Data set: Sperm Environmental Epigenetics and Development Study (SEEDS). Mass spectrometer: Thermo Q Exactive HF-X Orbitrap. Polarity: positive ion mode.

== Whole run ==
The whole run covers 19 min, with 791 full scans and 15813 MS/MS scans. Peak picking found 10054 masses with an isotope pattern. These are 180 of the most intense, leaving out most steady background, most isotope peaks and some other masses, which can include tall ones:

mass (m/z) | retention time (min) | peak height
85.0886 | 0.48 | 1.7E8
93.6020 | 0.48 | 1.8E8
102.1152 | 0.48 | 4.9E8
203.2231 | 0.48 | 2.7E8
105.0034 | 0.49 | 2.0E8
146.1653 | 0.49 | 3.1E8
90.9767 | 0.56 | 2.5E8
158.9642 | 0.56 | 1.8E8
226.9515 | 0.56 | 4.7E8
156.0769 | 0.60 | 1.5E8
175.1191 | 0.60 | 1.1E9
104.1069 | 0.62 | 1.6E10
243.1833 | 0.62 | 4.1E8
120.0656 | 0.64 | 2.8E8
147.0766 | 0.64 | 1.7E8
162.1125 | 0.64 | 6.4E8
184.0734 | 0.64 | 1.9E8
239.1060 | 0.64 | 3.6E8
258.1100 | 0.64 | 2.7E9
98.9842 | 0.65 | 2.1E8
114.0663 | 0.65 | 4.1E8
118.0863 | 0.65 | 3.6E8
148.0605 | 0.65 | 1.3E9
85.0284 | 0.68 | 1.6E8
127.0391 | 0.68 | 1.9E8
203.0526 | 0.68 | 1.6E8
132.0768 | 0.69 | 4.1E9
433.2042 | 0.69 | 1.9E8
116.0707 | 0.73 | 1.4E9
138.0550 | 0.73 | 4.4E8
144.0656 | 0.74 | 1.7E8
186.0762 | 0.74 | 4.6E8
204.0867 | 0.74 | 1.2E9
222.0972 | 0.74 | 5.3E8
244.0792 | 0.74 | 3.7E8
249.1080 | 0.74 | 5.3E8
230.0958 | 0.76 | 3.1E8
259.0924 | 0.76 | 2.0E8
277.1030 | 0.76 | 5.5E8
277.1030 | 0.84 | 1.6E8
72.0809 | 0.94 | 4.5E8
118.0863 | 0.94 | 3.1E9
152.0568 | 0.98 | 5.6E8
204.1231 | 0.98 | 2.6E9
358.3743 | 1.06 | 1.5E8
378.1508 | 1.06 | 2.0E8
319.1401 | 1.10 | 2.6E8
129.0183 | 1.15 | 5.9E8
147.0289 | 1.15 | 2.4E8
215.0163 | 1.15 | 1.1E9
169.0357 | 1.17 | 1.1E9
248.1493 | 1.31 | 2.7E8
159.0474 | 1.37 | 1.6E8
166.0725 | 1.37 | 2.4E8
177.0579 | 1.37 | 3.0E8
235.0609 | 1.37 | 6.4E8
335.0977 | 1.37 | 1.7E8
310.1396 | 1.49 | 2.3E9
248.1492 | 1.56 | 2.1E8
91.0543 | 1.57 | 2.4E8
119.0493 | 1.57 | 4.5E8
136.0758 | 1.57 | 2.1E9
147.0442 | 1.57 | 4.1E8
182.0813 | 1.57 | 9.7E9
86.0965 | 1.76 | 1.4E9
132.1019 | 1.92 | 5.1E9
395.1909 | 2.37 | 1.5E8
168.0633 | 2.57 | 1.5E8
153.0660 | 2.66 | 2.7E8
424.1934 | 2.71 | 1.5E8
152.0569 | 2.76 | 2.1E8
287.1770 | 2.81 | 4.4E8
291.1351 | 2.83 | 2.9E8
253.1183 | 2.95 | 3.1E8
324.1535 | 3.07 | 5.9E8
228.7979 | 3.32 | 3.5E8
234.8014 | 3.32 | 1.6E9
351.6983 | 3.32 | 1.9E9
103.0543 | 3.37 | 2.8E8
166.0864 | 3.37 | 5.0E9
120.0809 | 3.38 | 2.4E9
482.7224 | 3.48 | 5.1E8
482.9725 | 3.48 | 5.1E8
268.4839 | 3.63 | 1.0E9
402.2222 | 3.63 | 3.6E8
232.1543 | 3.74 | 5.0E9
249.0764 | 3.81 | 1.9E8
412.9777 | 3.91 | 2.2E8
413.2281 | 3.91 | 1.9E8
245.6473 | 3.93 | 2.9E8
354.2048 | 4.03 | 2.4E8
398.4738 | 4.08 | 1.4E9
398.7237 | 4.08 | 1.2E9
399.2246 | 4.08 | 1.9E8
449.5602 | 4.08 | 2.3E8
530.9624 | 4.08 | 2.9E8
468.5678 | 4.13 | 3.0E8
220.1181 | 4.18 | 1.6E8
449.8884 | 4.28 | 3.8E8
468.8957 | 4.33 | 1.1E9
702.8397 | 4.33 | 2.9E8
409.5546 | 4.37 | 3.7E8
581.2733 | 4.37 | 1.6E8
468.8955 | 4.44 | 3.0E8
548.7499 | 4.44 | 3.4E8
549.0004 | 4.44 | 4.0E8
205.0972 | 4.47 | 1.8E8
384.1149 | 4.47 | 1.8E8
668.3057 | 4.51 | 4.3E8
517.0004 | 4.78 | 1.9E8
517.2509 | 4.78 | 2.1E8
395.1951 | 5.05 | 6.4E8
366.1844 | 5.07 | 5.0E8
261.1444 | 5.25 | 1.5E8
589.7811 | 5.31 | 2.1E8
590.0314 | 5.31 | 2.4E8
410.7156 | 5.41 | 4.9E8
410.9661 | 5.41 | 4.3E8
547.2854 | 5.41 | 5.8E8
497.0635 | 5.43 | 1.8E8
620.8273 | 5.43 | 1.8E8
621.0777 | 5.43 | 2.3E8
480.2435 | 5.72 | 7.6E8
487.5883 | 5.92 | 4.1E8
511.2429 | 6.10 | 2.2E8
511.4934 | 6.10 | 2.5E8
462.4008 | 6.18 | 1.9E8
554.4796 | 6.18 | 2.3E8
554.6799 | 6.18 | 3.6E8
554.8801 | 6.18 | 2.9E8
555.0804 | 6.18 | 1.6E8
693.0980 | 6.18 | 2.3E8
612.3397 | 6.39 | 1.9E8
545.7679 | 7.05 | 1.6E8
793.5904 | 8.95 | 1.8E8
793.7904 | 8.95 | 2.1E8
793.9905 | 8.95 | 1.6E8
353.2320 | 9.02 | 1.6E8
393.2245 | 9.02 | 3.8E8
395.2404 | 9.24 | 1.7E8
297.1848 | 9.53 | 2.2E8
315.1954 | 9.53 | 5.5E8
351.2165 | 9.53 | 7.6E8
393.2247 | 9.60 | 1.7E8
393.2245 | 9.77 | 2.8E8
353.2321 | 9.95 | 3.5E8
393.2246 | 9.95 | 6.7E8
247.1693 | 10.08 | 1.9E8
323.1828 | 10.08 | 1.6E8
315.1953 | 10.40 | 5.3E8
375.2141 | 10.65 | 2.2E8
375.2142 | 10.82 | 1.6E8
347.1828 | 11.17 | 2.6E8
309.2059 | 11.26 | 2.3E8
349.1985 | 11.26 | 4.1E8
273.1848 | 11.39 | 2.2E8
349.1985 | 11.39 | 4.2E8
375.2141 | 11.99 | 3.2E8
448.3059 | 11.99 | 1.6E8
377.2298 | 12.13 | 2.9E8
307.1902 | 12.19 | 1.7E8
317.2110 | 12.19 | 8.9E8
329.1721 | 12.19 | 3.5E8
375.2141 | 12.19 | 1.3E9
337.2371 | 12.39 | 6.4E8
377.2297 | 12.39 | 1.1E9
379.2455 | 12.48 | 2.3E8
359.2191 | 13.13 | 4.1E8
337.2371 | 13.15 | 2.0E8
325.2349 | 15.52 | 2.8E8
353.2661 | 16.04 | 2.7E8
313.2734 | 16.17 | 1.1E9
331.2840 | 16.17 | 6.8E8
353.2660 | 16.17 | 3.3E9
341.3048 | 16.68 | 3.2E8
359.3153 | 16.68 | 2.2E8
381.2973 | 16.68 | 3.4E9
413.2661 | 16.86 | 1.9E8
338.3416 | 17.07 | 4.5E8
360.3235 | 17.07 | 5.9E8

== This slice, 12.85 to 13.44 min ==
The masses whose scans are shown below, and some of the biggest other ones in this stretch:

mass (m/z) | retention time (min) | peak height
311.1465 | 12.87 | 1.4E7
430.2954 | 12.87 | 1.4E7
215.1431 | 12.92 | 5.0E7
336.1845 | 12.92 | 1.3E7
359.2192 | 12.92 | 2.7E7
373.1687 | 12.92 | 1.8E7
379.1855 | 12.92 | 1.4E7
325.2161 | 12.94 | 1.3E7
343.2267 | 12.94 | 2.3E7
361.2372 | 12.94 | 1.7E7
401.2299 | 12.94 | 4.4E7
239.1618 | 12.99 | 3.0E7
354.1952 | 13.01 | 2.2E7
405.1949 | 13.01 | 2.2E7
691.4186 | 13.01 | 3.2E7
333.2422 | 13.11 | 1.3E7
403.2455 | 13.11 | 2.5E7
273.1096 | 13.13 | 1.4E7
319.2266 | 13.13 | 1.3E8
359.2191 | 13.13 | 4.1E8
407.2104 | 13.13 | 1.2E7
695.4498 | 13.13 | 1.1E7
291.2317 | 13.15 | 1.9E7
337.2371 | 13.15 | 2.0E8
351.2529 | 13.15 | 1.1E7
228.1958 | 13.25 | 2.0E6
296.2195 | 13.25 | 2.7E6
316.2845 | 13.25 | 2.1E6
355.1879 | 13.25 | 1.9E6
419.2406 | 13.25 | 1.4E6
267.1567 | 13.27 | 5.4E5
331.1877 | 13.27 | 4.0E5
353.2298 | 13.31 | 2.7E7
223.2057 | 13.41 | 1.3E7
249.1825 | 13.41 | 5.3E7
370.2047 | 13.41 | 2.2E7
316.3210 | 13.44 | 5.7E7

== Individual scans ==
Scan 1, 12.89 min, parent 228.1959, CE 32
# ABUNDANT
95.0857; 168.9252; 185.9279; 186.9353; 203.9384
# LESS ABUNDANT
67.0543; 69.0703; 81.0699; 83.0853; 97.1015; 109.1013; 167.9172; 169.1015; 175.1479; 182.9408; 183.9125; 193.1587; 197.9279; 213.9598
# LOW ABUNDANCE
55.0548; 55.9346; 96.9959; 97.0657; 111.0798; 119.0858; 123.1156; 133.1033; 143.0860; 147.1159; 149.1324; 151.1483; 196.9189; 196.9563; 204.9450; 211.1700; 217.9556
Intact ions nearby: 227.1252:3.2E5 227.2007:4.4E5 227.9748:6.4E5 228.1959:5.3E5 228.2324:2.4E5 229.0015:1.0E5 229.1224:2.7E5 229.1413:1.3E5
Tentative composition C13H26NO2+. This spectrum alone may not be enough to confirm it. Much of the strong signal is not assigned to this ion. The spectrum may be mixed.

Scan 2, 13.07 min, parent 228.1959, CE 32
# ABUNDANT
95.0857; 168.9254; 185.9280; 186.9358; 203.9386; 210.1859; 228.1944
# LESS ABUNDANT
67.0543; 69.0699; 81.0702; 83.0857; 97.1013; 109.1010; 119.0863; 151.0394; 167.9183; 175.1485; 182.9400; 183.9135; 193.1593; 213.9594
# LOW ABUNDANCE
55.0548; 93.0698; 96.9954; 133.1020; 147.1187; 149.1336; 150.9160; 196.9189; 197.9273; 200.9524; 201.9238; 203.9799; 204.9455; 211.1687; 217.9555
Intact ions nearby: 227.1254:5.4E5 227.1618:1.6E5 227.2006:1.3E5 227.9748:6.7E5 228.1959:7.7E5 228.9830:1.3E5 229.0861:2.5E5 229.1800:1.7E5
Ion formula C13H26NO2+; adduct and structure open. Much of the strong signal is not assigned to this ion. The spectrum may be mixed.

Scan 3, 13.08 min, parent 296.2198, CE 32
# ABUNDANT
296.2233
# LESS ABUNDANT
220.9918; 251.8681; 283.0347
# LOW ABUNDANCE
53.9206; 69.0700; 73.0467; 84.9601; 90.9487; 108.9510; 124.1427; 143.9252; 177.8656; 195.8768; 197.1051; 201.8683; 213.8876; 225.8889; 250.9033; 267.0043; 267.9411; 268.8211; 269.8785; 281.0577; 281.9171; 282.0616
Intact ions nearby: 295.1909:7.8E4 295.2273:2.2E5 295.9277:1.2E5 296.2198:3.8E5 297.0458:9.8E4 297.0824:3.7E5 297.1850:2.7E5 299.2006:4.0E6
Reads as inorganic or metal-containing ion.

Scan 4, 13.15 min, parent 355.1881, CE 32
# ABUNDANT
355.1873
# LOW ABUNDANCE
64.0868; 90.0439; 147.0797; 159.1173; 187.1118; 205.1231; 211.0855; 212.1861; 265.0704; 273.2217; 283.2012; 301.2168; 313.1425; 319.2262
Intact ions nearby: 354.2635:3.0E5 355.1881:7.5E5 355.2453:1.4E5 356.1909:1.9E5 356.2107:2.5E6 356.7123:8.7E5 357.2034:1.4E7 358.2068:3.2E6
Tentative composition C20H28NaO4+. This scan alone may not settle the call.

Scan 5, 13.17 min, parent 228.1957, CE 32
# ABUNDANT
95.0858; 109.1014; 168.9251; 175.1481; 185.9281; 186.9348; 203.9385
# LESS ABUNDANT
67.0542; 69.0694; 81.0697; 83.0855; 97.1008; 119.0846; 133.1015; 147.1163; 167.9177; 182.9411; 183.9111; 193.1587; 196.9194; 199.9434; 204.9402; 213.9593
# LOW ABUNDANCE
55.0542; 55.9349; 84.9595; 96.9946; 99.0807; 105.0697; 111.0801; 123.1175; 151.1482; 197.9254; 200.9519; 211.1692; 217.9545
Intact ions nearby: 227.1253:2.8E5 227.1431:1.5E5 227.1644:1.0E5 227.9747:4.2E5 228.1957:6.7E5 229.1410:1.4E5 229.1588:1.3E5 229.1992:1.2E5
Ion formula C13H26NO2+; adduct and structure open. Much of the strong signal is not assigned to this ion.

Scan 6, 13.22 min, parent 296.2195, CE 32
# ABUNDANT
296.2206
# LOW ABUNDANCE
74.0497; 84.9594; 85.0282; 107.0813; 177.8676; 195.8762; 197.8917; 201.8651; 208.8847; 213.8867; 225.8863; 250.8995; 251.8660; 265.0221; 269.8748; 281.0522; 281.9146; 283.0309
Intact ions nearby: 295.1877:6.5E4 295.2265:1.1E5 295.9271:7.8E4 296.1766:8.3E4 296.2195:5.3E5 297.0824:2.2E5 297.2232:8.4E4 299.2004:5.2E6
Reads as inorganic or metal-containing ion.

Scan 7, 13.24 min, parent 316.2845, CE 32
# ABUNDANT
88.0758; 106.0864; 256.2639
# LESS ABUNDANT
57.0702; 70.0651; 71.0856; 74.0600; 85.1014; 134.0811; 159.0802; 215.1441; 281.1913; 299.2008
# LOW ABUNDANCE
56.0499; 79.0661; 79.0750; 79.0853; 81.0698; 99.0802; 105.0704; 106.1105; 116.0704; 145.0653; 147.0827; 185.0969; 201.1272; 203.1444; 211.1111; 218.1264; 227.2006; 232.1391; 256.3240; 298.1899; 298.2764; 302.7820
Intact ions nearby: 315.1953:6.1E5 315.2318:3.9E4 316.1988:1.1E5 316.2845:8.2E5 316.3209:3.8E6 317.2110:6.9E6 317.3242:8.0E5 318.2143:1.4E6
Ion formula C18H38NO3+; adduct and structure open.
Candidates for C18H37NO3 [M+H]+, with the chance of each: N,N-bis(2-hydroxyethyl)tetradecanamide, CCCCCCCCCCCCCC(=O)N(CCO)CCO (0.25); none of these (0.75)
Assigned peaks: 57.0702 C4H9+; 70.0651 C4H8N+; 71.0856 C5H11+; 74.0600 C3H8NO+; 85.1014 C6H13+; 88.0758 C4H10NO+; 106.0864 C4H12NO2+; 134.0811 C5H12NO3+; 227.2006 C14H27O2+ (C4H11NO lost); 256.2639 C16H34NO+ (C2H4O2 lost)

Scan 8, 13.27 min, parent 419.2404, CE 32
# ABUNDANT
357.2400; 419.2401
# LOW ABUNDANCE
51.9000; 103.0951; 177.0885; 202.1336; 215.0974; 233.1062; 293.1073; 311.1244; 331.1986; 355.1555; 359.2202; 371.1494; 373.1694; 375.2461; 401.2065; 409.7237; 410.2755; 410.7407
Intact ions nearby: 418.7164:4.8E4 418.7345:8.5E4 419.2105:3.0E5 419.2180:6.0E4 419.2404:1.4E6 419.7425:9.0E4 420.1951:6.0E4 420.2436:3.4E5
Ion formula C22H36NaO6+; adduct and structure open. This scan alone may not settle the call.
Assigned peaks: 357.2400 C21H34NaO3+ (CH2O3 lost); 359.2202 C20H32NaO4+ (C2H4O2 lost); 419.2401 precursor

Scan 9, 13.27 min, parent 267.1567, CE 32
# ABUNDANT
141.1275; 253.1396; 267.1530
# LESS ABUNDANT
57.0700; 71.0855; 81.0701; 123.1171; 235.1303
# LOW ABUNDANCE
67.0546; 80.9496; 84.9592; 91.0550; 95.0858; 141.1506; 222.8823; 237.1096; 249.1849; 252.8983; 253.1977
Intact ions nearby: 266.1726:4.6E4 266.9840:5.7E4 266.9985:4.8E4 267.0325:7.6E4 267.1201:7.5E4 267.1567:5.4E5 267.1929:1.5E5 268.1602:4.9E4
Ion formula C13H24NaO4+; adduct and structure open. Another ion of the same compound would help confirm this.
Assigned peaks: 57.0700 C4H9+; 67.0546 C5H7+; 71.0855 C5H11+; 81.0701 C6H9+; 123.1171 C9H15+; 141.1275 C9H17O+; 235.1303 C12H20NaO3+ (CH4O lost)

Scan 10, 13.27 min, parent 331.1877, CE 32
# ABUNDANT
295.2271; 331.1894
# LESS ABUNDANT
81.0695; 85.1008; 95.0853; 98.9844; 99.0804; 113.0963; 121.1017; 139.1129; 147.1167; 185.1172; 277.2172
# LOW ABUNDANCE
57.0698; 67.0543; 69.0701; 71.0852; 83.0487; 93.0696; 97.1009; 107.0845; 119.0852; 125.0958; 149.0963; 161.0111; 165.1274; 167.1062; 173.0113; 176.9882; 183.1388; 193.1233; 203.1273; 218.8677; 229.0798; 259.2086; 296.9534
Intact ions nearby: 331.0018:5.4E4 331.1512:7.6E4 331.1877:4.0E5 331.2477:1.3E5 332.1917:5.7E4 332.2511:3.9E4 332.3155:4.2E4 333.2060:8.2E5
By mass alone: 165.1274 C11H17O+, 149.0963 C10H13O+, 147.1167 C11H15+, 125.0958 C8H13O+, 121.1017 C9H13+, 119.0852 C9H11+, 113.0963 C7H13O+, 99.0804 C6H11O+, 97.1009 C7H13+, 95.0853 C7H11+, 93.0696 C7H9+, 85.1008 C6H13+, 81.0695 C6H9+, 71.0852 C5H11+, 69.0701 C5H9+, 67.0543 C5H7+, 57.0698 C4H9+.

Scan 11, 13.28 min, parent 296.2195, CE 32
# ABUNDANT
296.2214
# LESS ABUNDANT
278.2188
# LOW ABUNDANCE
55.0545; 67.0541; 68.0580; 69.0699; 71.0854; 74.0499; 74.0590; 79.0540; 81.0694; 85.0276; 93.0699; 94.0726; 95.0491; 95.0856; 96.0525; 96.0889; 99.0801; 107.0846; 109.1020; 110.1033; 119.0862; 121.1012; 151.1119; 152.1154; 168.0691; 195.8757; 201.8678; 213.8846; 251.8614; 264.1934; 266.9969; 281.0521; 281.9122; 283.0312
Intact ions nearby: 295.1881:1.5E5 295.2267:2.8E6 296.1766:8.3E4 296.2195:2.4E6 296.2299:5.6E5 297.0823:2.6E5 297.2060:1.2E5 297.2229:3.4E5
Reads as inorganic or metal-containing ion. This scan alone may not settle the call.

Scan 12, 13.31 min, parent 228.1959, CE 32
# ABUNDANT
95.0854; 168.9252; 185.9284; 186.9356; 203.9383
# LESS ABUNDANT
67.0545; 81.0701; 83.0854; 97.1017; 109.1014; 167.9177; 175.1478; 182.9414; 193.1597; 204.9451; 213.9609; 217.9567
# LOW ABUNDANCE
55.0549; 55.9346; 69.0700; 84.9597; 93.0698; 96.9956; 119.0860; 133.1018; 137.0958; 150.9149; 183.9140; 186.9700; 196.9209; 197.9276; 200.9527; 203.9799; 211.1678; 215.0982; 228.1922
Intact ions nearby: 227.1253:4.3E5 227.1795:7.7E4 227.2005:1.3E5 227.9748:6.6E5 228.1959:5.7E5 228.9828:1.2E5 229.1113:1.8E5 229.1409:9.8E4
Ion formula C13H26NO2+; adduct and structure open. This scan alone may not settle the call. Much of the strong signal is not assigned to this ion. The spectrum may be mixed.

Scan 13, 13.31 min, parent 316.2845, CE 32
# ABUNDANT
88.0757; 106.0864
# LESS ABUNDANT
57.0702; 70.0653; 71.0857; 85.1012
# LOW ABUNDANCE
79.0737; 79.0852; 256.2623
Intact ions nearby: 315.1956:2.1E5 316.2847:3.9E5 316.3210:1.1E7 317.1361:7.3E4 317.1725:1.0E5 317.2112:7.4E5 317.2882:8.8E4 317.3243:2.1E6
Likely formula C18H37NO3 ([M+H]+, ion C18H38NO3+). The spectrum may be mixed.
Candidates for C18H37NO3 [M+H]+, with the chance of each: N,N-bis(2-hydroxyethyl)tetradecanamide, CCCCCCCCCCCCCC(=O)N(CCO)CCO (0.25); none of these (0.75)
Assigned peaks: 57.0702 C4H9+; 70.0653 C4H8N+; 71.0857 C5H11+; 85.1012 C6H13+; 88.0757 C4H10NO+; 106.0864 C4H12NO2+

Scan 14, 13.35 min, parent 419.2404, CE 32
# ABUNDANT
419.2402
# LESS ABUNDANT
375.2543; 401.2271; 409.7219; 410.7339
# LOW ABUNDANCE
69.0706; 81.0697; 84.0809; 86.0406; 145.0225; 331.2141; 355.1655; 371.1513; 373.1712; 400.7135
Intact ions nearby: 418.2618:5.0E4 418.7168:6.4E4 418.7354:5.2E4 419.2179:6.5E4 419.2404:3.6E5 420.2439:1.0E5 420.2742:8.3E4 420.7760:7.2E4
By mass alone: 84.0809 C5H10N+, 81.0697 C6H9+.

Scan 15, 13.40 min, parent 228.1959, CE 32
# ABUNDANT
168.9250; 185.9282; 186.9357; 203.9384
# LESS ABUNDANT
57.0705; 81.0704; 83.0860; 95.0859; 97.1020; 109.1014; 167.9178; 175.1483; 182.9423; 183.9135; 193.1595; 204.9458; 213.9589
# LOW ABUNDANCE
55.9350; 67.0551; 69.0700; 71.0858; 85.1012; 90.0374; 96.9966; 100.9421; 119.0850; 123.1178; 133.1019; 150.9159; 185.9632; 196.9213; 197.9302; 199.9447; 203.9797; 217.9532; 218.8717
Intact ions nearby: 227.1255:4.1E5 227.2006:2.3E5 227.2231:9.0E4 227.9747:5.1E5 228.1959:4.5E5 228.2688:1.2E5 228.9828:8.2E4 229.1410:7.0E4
Ion formula C13H26NO2+; adduct and structure open. This scan alone may not settle the call. Much of the strong signal is not assigned to this ion. The spectrum may be mixed.

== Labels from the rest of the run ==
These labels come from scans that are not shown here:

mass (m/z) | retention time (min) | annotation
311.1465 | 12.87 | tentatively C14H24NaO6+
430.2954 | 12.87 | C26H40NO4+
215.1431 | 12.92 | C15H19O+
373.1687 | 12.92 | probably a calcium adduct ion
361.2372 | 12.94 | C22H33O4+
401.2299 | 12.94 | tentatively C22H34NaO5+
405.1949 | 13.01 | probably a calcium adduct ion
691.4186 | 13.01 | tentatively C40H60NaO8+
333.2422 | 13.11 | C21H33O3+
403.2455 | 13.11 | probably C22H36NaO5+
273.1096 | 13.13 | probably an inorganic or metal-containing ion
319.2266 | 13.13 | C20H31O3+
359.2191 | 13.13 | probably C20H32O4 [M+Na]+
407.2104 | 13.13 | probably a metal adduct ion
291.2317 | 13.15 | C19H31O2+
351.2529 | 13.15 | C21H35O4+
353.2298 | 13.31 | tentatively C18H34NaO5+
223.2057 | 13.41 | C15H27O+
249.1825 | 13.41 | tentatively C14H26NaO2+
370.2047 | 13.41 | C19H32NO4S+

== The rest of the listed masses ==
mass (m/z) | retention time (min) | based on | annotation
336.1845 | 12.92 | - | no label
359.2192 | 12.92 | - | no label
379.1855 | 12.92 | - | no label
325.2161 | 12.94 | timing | probably [M+H-2H2O]+ of the molecule that gives 361.2372 (C22H32O4)
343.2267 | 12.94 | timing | probably [M+H-H2O]+ of the molecule that gives 361.2372 (C22H32O4)
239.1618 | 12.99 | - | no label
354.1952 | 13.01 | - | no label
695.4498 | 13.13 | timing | probably [2M+Na]+ of the molecule that gives 359.2191 (C20H32O4)
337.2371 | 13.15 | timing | probably [M+H]+ of the molecule that gives 359.2191 (C20H32O4)
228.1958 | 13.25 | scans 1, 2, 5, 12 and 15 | tentatively C13H26NO2+ (the spectrum may be mixed)
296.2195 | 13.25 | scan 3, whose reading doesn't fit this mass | no label
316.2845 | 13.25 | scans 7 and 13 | probably C18H37NO3 [M+H]+ (the spectrum may be mixed)
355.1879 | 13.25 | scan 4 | tentatively C20H28NaO4+
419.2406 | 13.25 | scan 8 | probably C22H36NaO6+
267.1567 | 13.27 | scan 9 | probably C13H24NaO4+
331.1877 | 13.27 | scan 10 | no label
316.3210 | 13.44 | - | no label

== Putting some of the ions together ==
- At 12.94 min, 3 masses probably come from one molecule, C22H32O4: 361.2372 [M+H]+, 343.2267 [M+H-H2O]+ and 325.2161 [M+H-2H2O]+.
- At 13.13 min, 3 masses probably come from one molecule, C20H32O4: 359.2191 [M+Na]+, 337.2371 [M+H]+ and 695.4498 [2M+Na]+.